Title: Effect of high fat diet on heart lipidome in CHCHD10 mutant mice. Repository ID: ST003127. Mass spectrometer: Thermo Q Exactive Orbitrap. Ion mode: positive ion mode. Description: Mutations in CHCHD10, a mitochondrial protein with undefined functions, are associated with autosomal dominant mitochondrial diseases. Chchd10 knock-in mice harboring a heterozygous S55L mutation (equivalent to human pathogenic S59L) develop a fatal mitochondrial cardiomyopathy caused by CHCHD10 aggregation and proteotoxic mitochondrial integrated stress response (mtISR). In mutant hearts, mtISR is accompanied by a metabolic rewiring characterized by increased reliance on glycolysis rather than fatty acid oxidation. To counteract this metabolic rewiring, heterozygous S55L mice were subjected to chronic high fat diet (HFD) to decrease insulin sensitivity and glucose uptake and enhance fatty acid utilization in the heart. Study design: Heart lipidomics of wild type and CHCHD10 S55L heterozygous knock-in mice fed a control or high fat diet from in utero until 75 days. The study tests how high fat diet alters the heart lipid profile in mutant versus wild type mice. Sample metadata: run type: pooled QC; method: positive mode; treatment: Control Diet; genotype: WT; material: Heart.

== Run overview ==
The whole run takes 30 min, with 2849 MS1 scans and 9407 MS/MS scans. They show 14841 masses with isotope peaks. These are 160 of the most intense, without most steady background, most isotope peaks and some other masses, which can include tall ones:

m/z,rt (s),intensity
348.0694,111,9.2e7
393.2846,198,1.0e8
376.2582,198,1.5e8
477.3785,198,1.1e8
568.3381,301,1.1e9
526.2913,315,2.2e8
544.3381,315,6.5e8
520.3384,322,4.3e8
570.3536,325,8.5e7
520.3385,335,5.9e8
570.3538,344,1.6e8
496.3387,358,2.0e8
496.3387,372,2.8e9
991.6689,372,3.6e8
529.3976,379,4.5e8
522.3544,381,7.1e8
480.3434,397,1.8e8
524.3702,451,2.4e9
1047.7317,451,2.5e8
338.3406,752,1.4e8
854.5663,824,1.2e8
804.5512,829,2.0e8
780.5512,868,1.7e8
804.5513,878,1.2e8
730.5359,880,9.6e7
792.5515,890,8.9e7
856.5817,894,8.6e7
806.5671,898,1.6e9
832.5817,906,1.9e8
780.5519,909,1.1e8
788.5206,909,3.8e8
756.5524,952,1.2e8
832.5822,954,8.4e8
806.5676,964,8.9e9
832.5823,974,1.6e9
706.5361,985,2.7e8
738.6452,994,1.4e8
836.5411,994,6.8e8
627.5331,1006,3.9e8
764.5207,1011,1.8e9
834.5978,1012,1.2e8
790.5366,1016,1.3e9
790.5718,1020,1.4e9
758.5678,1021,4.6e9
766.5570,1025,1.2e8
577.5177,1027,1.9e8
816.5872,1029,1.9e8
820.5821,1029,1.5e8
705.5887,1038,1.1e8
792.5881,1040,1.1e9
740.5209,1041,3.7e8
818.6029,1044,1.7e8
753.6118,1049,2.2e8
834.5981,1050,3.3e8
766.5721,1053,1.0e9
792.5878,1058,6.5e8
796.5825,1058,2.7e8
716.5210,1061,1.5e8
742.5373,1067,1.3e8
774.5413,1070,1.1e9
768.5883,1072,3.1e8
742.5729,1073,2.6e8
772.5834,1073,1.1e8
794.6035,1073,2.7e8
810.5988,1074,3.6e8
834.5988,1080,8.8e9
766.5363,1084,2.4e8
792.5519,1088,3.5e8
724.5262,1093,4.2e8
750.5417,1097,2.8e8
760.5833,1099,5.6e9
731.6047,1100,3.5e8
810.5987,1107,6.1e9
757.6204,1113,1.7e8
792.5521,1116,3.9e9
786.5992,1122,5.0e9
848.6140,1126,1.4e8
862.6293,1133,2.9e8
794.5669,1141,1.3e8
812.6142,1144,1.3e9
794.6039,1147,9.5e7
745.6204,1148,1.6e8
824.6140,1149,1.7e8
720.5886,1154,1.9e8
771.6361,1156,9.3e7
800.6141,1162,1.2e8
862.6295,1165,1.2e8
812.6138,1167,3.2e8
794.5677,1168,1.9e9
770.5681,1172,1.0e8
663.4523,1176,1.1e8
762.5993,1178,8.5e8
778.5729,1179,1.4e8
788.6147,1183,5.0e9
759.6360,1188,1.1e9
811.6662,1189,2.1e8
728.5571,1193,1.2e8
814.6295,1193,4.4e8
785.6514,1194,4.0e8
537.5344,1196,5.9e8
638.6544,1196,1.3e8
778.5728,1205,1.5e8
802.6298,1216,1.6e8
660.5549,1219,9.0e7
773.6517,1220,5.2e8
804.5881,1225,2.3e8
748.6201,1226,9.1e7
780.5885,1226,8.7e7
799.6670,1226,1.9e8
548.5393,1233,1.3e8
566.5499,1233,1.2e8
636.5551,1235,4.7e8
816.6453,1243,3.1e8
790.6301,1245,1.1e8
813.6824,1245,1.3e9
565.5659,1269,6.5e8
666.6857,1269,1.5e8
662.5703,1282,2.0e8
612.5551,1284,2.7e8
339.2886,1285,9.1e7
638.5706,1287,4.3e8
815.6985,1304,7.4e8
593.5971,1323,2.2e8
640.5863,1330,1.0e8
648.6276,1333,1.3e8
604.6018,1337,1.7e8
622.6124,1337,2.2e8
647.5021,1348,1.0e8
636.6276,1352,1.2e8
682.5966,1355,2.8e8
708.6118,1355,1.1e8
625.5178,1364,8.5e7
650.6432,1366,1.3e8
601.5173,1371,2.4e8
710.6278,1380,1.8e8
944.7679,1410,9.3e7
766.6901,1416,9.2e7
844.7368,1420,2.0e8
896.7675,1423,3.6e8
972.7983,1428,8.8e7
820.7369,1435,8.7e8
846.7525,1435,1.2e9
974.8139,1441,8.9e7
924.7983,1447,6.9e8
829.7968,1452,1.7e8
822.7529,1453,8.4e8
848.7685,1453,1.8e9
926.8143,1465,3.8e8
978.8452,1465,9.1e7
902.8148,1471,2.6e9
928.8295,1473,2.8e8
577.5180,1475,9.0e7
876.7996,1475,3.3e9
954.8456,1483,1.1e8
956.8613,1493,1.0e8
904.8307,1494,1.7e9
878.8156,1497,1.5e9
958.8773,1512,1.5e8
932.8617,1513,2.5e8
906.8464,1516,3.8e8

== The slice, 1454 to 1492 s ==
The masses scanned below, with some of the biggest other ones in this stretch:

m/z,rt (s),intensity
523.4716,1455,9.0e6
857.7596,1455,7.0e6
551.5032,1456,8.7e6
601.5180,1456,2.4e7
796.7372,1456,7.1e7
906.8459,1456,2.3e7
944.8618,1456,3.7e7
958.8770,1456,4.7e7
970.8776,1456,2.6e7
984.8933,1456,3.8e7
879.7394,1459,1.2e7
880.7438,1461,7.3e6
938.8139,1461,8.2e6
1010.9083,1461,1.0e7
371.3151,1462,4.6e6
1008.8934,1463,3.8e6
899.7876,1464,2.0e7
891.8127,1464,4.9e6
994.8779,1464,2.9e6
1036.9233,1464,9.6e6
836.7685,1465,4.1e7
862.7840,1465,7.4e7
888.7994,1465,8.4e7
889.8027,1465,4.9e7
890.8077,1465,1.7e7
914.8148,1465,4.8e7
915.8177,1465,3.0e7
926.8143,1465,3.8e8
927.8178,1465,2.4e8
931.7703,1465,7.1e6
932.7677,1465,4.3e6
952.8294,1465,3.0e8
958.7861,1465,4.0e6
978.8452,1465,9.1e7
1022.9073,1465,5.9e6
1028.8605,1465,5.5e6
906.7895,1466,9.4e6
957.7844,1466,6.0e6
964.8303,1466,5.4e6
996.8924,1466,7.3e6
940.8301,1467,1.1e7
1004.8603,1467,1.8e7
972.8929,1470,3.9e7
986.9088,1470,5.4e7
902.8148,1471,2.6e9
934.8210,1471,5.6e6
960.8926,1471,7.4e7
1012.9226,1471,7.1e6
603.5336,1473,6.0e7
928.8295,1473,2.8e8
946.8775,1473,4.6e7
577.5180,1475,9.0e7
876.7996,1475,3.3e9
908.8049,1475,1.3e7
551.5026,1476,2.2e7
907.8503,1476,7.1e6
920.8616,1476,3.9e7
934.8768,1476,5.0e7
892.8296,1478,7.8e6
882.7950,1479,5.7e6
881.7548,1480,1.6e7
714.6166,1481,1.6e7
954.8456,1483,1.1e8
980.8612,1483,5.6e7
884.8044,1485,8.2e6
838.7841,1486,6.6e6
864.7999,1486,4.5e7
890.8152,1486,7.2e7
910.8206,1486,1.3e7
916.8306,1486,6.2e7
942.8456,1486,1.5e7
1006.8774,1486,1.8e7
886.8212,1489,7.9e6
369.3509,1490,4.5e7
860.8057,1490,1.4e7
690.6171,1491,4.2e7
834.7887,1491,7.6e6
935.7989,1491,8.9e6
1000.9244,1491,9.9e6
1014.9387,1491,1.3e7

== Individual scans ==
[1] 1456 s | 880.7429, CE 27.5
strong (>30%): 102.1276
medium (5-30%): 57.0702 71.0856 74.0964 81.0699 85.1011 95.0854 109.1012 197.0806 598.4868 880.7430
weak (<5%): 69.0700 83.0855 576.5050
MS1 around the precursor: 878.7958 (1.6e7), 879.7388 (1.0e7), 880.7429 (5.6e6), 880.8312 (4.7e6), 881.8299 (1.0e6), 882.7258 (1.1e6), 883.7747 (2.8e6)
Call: Ion formula C55H100NaO6+; adduct and structure open. What was isolated is the M+1 isotope of that ion.

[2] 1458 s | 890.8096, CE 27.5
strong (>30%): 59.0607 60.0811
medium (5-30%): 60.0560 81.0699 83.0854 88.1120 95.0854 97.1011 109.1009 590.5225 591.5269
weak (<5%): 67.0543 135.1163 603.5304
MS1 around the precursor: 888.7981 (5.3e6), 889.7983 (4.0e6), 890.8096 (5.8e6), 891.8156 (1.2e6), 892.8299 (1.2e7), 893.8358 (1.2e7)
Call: Fragments with one fitting formula: 109.1009 C8H13+, 97.1011 C7H13+, 95.0854 C7H11+, 88.1120 C5H14N+, 83.0854 C6H11+, 81.0699 C6H9+, 60.0811 C3H10N+, 59.0607 C2H7N2+.

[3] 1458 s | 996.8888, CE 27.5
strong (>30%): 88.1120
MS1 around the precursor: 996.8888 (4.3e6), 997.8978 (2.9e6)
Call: Tentative composition C64H118NO6+.

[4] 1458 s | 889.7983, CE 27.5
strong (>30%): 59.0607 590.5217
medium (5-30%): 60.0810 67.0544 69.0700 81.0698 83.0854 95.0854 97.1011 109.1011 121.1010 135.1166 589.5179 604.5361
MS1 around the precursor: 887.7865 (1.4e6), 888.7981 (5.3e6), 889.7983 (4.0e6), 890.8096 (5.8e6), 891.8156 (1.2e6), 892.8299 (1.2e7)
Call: Fragments with one fitting formula: 135.1166 C10H15+, 121.1010 C9H13+, 109.1011 C8H13+, 97.1011 C7H13+, 95.0854 C7H11+, 83.0854 C6H11+, 81.0698 C6H9+, 69.0700 C5H9+, 67.0544 C5H7+, 60.0810 C3H10N+, 59.0607 C2H7N2+.

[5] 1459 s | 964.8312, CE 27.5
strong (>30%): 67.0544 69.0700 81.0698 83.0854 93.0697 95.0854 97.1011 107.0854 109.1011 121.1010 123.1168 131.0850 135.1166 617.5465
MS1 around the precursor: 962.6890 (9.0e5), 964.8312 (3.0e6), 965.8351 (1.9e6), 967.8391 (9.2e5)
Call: Tentative composition C62H110NO6+.
Annotated peaks: 67.0544 C5H7+ | 69.0700 C5H9+ | 81.0698 C6H9+ | 83.0854 C6H11+ | 93.0697 C7H9+ | 95.0854 C7H11+ | 97.1011 C7H13+ | 107.0854 C8H11+ | 109.1011 C8H13+ | 121.1010 C9H13+ | 123.1168 C9H15+ | 131.0850 C10H11+ | 135.1166 C10H15+

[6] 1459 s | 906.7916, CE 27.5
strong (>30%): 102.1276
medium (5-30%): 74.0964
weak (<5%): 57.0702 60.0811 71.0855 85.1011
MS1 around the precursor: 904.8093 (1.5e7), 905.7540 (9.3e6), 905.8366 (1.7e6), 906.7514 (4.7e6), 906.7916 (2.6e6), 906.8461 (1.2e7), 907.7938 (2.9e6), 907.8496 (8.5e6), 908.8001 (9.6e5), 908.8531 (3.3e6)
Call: Tentative composition C59H104NO5+. The spectrum may be mixed.
Annotated peaks: 57.0702 C4H9+ | 71.0855 C5H11+

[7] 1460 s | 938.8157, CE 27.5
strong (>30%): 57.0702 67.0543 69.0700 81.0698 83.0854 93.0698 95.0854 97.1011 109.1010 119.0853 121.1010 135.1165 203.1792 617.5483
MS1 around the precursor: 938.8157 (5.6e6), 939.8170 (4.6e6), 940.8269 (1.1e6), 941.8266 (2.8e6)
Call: C60H108NO6+; most likely C60H104O6 as [M+NH4]+. No structure assigned.
Annotated peaks: 57.0702 C4H9+ | 67.0543 C5H7+ | 69.0700 C5H9+ | 81.0698 C6H9+ | 83.0854 C6H11+ | 93.0698 C7H9+ | 95.0854 C7H11+ | 97.1011 C7H13+ | 109.1010 C8H13+ | 119.0853 C9H11+ | 121.1010 C9H13+ | 135.1165 C10H15+ | 203.1792 C15H23+ | 617.5483 C40H73O4+

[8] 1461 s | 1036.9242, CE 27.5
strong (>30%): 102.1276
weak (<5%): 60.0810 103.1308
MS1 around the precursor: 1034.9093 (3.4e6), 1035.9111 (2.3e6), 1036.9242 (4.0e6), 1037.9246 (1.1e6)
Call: Tentative composition C67H122NO6+.

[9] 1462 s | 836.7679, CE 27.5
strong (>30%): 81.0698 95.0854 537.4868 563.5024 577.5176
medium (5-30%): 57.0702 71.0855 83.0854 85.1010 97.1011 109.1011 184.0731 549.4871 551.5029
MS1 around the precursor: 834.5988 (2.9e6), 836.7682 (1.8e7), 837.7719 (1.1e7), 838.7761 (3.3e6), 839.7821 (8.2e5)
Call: [M+NH4]+ of TG 49:1, C52H98O6 (rule-based lipid annotation). Sum composition; the individual chains are not resolved.
Annotated peaks: 57.0702 C4H9+ | 71.0855 C5H11+ | 81.0698 C6H9+ | 83.0854 C6H11+ | 85.1010 C6H13+ | 95.0854 C7H11+ | 97.1011 C7H13+ | 109.1011 C8H13+ | 537.4868 C34H65O4+ | 549.4871 C35H65O4+ | 551.5029 C35H67O4+ | 563.5024 C36H67O4+ | 577.5176 C37H69O4+

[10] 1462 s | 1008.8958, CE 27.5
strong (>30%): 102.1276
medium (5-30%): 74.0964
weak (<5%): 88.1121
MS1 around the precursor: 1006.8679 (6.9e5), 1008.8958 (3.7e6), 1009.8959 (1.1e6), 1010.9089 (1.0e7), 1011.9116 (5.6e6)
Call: Ion formula C65H118NO6+; adduct and structure open. Class: Glycerolipids.

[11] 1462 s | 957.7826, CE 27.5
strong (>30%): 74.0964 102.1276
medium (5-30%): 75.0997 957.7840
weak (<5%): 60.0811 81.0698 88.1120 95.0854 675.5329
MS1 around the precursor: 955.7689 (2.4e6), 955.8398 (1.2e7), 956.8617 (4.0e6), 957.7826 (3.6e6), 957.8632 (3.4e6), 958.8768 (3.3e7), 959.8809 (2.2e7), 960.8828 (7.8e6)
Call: Ion formula C61H106NaO6+; adduct and structure open. This ion alone may not settle the call. Much of the strong signal is not assigned to this ion.

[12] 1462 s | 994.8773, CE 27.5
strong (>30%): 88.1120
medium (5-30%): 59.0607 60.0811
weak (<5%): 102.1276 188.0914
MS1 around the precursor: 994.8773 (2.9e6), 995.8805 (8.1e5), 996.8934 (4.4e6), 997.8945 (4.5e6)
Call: Fragments with one fitting formula: 88.1120 C5H14N+, 60.0811 C3H10N+, 59.0607 C2H7N2+.

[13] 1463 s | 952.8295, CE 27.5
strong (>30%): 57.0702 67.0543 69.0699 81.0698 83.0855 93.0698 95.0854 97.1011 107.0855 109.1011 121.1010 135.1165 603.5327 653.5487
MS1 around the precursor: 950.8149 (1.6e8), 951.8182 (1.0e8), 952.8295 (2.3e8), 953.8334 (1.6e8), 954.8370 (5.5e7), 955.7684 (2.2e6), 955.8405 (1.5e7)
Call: Lipid: TG 58:6 (C61H106O6, [M+NH4]+).
Annotated peaks: 57.0702 C4H9+ | 67.0543 C5H7+ | 69.0699 C5H9+ | 81.0698 C6H9+ | 83.0855 C6H11+ | 93.0698 C7H9+ | 95.0854 C7H11+ | 97.1011 C7H13+ | 107.0855 C8H11+ | 109.1011 C8H13+ | 121.1010 C9H13+ | 135.1165 C10H15+ | 603.5327 C39H71O4+ | 653.5487 C43H73O4+

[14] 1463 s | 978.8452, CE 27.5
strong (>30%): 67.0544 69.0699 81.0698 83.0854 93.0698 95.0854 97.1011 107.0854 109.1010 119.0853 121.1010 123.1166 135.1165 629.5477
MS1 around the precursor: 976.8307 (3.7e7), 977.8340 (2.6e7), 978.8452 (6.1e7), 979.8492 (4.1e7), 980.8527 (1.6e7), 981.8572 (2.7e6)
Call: [M+NH4]+ of TG 60:7, C63H108O6 (rule-based lipid annotation).
Annotated peaks: 67.0544 C5H7+ | 69.0699 C5H9+ | 81.0698 C6H9+ | 83.0854 C6H11+ | 93.0698 C7H9+ | 95.0854 C7H11+ | 97.1011 C7H13+ | 107.0854 C8H11+ | 109.1010 C8H13+ | 119.0853 C9H11+ | 121.1010 C9H13+ | 123.1166 C9H15+ | 135.1165 C10H15+ | 629.5477 C41H73O4+

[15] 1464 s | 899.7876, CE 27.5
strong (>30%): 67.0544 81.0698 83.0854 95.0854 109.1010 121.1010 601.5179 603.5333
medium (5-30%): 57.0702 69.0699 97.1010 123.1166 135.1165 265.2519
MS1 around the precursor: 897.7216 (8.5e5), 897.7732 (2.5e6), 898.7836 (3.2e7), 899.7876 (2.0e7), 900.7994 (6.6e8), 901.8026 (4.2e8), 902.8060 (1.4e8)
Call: Tentative composition C57H104NO6+.

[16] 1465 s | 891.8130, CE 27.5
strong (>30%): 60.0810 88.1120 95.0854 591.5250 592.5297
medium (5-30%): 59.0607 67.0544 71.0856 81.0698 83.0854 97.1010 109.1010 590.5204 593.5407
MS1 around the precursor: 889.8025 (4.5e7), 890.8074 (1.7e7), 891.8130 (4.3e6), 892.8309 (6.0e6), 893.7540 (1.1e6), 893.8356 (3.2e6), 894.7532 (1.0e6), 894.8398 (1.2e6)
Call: Fragments with one fitting formula: 109.1010 C8H13+, 97.1010 C7H13+, 95.0854 C7H11+, 88.1120 C5H14N+, 83.0854 C6H11+, 81.0698 C6H9+, 71.0856 C5H11+, 67.0544 C5H7+, 60.0810 C3H10N+, 59.0607 C2H7N2+.

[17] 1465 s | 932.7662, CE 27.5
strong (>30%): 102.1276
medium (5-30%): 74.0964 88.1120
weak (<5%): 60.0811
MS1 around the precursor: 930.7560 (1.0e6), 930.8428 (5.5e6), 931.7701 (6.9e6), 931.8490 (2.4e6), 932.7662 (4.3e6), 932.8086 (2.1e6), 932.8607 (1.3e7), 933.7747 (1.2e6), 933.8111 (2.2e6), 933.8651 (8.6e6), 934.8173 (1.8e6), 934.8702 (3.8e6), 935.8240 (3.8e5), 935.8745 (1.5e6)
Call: Fragments with one fitting formula: 102.1276 C6H16N+, 88.1120 C5H14N+, 74.0964 C4H12N+. The spectrum may be mixed.

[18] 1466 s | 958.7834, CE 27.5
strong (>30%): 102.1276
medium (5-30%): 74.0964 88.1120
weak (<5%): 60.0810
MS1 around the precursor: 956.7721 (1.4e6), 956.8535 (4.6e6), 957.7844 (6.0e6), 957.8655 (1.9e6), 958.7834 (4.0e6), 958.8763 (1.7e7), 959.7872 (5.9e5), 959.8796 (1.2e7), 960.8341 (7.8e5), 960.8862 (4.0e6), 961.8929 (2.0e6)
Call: Fragments with one fitting formula: 102.1276 C6H16N+, 88.1120 C5H14N+, 74.0964 C4H12N+. The spectrum may be mixed.

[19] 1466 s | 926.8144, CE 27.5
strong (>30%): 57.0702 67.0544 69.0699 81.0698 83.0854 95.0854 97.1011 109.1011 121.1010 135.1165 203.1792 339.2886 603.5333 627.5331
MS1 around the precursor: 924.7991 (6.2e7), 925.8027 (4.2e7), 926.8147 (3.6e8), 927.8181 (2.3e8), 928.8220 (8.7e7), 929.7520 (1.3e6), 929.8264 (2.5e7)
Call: Lipid: TG 56:5 (C59H104O6, [M+NH4]+).
Annotated peaks: 57.0702 C4H9+ | 67.0544 C5H7+ | 69.0699 C5H9+ | 81.0698 C6H9+ | 83.0854 C6H11+ | 95.0854 C7H11+ | 97.1011 C7H13+ | 109.1011 C8H13+ | 121.1010 C9H13+ | 135.1165 C10H15+ | 203.1792 C15H23+ | 339.2886 C21H39O3+ | 603.5333 C39H71O4+ | 627.5331 C41H71O4+

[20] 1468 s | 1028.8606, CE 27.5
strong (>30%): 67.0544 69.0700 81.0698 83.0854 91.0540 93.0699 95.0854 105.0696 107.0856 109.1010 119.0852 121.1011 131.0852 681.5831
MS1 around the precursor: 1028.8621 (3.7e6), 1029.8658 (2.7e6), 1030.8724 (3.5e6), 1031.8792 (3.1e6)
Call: Ion formula C67H114NO6+; adduct and structure open.
Annotated peaks: 67.0544 C5H7+ | 69.0700 C5H9+ | 81.0698 C6H9+ | 83.0854 C6H11+ | 91.0540 C7H7+ | 93.0699 C7H9+ | 95.0854 C7H11+ | 105.0696 C8H9+ | 107.0856 C8H11+ | 109.1010 C8H13+ | 119.0852 C9H11+ | 121.1011 C9H13+ | 131.0852 C10H11+

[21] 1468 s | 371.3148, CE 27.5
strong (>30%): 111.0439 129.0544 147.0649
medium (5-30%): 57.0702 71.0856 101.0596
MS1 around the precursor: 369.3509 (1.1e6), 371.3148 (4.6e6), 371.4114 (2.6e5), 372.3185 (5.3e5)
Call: Neutral formula C22H42O4 ([M+H]+); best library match Di(2-ethylhexyl) adipate, SMILES CCCCC(CC)COC(=O)CCCCC(=O)OCC(CC)CCCC.
Annotated peaks: 57.0702 C4H9+ (piece *CCCC) | 71.0856 C5H11+ | 101.0596 C5H9O2+ | 111.0439 C6H7O2+ | 129.0544 C6H9O3+ | 147.0649 C6H11O4+

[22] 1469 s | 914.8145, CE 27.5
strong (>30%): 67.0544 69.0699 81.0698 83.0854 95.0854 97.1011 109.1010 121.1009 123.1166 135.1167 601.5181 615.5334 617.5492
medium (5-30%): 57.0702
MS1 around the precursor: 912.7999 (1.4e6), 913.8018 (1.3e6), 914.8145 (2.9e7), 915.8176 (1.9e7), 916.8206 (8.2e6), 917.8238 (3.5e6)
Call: Ion formula C58H108NO6+; adduct and structure open.
Annotated peaks: 57.0702 C4H9+ | 67.0544 C5H7+ | 69.0699 C5H9+ | 81.0698 C6H9+ | 83.0854 C6H11+ | 95.0854 C7H11+ | 97.1011 C7H13+ | 109.1010 C8H13+ | 121.1009 C9H13+ | 123.1166 C9H15+ | 135.1167 C10H15+ | 601.5181 C39H69O4+ | 615.5334 C40H71O4+ | 617.5492 C40H73O4+

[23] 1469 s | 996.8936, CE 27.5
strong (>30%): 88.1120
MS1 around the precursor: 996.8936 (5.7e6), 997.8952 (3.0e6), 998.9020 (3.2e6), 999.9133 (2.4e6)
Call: Tentative composition C64H118NO6+.

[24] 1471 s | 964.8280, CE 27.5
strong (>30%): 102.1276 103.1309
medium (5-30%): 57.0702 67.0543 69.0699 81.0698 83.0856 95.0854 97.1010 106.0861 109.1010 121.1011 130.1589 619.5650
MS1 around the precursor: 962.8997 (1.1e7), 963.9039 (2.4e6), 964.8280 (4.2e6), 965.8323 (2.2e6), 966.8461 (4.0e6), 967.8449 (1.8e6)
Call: Ion formula C62H110NO6+; adduct and structure open. A better scan would help confirm this.
Annotated peaks: 57.0702 C4H9+ | 67.0543 C5H7+ | 69.0699 C5H9+ | 81.0698 C6H9+ | 83.0856 C6H11+ | 95.0854 C7H11+ | 97.1010 C7H13+ | 109.1010 C8H13+ | 121.1011 C9H13+ | 619.5650 C40H75O4+

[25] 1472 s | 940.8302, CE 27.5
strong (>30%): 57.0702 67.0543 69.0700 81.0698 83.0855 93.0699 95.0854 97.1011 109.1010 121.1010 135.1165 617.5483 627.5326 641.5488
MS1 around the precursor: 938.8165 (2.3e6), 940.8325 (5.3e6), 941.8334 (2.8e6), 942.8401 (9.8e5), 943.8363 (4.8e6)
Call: C60H110NO6+; most likely C60H106O6 as [M+NH4]+. No structure assigned.
Annotated peaks: 57.0702 C4H9+ | 67.0543 C5H7+ | 69.0700 C5H9+ | 81.0698 C6H9+ | 83.0855 C6H11+ | 93.0699 C7H9+ | 95.0854 C7H11+ | 97.1011 C7H13+ | 109.1010 C8H13+ | 121.1010 C9H13+ | 135.1165 C10H15+ | 617.5483 C40H73O4+ | 627.5326 C41H71O4+ | 641.5488 C42H73O4+

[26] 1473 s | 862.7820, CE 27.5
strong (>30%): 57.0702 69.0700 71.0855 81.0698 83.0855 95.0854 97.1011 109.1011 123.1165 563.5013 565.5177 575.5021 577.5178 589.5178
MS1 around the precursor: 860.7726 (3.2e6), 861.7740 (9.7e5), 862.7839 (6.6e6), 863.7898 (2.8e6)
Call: triacylglycerol; TG 51:2; C54H100O6; [M+NH4]+.
Annotated peaks: 57.0702 C4H9+ | 69.0700 C5H9+ | 71.0855 C5H11+ | 81.0698 C6H9+ | 83.0855 C6H11+ | 95.0854 C7H11+ | 97.1011 C7H13+ | 109.1011 C8H13+ | 123.1165 C9H15+ | 563.5013 C36H67O4+ | 565.5177 C36H69O4+ | 575.5021 C37H67O4+ | 577.5178 C37H69O4+ | 589.5178 C38H69O4+

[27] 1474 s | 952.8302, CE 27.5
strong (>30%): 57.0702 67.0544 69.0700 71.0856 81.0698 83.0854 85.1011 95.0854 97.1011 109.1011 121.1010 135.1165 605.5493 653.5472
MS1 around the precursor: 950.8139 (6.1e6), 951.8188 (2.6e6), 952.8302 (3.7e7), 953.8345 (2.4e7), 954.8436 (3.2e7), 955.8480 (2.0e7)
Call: [M+NH4]+ of TG 58:6, C61H106O6 (rule-based lipid annotation).
Annotated peaks: 57.0702 C4H9+ | 67.0544 C5H7+ | 69.0700 C5H9+ | 71.0856 C5H11+ | 81.0698 C6H9+ | 83.0854 C6H11+ | 85.1011 C6H13+ | 95.0854 C7H11+ | 97.1011 C7H13+ | 109.1011 C8H13+ | 121.1010 C9H13+ | 135.1165 C10H15+ | 605.5493 C39H73O4+ | 653.5472 C43H73O4+

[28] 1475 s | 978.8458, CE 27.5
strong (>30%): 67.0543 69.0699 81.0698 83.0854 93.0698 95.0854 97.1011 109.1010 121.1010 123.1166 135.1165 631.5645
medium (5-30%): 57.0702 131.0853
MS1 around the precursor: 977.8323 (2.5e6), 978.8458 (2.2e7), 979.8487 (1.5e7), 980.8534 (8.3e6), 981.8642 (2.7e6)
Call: Ion formula C63H112NO6+; adduct and structure open.
Annotated peaks: 57.0702 C4H9+ | 67.0543 C5H7+ | 69.0699 C5H9+ | 81.0698 C6H9+ | 83.0854 C6H11+ | 93.0698 C7H9+ | 95.0854 C7H11+ | 97.1011 C7H13+ | 109.1010 C8H13+ | 121.1010 C9H13+ | 123.1166 C9H15+ | 131.0853 C10H11+ | 135.1165 C10H15+ | 631.5645 C41H75O4+

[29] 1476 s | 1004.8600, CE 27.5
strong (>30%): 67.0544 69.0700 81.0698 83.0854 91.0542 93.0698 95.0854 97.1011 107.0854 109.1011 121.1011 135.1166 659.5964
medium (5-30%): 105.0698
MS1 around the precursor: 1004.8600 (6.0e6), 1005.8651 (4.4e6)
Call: C65H114NO6+; most likely C65H110O6 as [M+NH4]+. No structure assigned. Class: Glycerolipids.
Annotated peaks: 67.0544 C5H7+ | 69.0700 C5H9+ | 81.0698 C6H9+ | 83.0854 C6H11+ | 91.0542 C7H7+ | 93.0698 C7H9+ | 95.0854 C7H11+ | 97.1011 C7H13+ | 105.0698 C8H9+ | 107.0854 C8H11+ | 109.1011 C8H13+ | 121.1011 C9H13+ | 135.1166 C10H15+ | 659.5964 C43H79O4+

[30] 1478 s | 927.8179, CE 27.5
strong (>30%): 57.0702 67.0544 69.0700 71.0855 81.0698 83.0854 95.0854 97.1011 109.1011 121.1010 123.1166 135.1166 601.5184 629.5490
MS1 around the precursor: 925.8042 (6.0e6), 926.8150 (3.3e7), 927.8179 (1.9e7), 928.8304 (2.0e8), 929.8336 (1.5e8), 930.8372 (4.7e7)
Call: Tentative composition C59H108NO6+.

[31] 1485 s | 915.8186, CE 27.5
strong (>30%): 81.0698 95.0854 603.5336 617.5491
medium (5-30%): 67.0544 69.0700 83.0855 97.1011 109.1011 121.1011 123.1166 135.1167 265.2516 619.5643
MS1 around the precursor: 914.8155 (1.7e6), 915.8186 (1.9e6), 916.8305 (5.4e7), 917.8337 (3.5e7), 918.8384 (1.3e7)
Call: Tentative composition C58H108NO6+.

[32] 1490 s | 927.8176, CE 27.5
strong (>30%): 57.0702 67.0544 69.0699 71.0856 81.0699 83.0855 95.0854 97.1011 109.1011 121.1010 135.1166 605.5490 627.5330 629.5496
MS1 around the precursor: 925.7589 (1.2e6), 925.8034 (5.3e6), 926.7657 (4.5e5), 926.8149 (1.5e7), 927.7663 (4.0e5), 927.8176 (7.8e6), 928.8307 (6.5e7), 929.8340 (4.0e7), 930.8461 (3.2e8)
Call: Tentative composition C59H108NO6+.

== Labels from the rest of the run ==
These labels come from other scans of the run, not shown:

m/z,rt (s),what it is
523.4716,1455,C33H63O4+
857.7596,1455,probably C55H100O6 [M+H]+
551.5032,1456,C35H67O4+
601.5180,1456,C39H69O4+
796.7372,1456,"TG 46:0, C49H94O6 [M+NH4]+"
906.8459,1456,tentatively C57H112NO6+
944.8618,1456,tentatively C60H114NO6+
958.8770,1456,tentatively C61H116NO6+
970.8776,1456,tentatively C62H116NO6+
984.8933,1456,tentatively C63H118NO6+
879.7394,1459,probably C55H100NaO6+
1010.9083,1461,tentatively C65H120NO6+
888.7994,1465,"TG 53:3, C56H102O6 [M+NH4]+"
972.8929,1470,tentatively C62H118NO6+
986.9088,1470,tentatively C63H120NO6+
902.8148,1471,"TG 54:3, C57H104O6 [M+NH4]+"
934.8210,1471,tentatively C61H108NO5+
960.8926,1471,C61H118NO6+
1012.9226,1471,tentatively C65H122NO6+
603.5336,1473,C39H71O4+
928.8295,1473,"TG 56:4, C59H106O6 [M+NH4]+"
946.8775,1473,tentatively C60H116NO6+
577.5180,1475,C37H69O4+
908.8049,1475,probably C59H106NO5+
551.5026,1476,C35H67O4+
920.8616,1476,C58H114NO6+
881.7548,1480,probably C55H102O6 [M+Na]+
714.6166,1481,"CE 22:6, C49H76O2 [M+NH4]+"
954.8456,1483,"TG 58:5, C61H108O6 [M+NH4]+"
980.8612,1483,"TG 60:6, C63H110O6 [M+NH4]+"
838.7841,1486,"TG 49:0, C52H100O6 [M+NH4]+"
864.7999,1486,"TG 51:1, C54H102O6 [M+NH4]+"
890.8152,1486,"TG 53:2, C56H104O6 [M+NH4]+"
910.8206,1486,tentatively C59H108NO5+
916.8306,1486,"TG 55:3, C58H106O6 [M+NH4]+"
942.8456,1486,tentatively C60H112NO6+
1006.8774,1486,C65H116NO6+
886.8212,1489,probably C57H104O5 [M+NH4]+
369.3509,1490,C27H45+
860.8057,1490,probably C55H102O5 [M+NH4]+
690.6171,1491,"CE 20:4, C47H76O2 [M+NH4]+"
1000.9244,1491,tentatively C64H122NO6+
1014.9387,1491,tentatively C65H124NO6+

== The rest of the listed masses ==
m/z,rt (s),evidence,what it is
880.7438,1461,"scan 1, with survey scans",probably an isotope peak of 879.7394
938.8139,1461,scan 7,probably C60H104O6 [M+NH4]+
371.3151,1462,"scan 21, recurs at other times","putatively Di(2-ethylhexyl) adipate, C22H42O4 [M+H]+, usually a lab contaminant (perhaps background, or a peak's tail)"
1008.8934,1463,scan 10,C65H118NO6+
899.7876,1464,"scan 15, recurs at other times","perhaps an isotope peak of C57H104NO6+ (perhaps background, or a peak's tail)"
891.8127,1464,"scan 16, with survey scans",probably an isotope peak of 888.7994
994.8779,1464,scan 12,unknown
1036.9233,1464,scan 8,tentatively C67H122NO6+
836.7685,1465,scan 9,"TG 49:1, C52H98O6 [M+NH4]+"
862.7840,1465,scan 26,"TG 51:2, C54H100O6 [M+NH4]+"
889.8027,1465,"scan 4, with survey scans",probably an isotope peak of 888.7994
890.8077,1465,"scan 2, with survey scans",probably an isotope peak of 888.7994
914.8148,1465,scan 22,C58H108NO6+
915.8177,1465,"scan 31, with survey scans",probably an isotope peak of 914.8148
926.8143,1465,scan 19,"TG 56:5, C59H104O6 [M+NH4]+"
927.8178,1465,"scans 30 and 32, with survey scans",probably an isotope peak of 926.8143
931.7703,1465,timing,probably [M+Na]+ of the molecule that gives 926.8143 (TG 56:5)
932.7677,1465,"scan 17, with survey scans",probably an isotope peak of 931.7703
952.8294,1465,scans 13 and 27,"TG 58:6, C61H106O6 [M+NH4]+"
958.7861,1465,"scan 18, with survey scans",probably an isotope peak of 957.7844
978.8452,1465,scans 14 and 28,"TG 60:7, C63H108O6 [M+NH4]+"
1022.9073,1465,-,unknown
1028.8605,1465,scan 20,C67H114NO6+
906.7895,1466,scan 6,tentatively C59H104NO5+ (the spectrum may be mixed)
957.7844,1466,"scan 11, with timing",probably [M+Na]+ of the molecule that gives 952.8294 (TG 58:6)
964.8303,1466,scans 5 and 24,tentatively C62H110NO6+
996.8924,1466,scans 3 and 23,tentatively C64H118NO6+
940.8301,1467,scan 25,probably C60H106O6 [M+NH4]+
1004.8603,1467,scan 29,probably C65H110O6 [M+NH4]+
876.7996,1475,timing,probably [M+NH4]+ of the molecule that gives 881.7548 (C55H102O6)
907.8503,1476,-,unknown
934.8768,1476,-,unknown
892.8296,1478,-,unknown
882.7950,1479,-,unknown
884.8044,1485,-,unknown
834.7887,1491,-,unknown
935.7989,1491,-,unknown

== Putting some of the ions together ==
- At 1465 s, 2 masses probably come from one molecule, TG 56:5 (C59H104O6): 926.8143 [M+NH4]+ and 931.7703 [M+Na]+.
- At 1465 s, 2 masses probably come from one molecule, TG 58:6 (C61H106O6): 952.8294 [M+NH4]+ and 957.7844 [M+Na]+.
- At 1480 s, 2 masses probably come from one molecule, C55H102O6: 881.7548 [M+Na]+ and 876.7996 [M+NH4]+.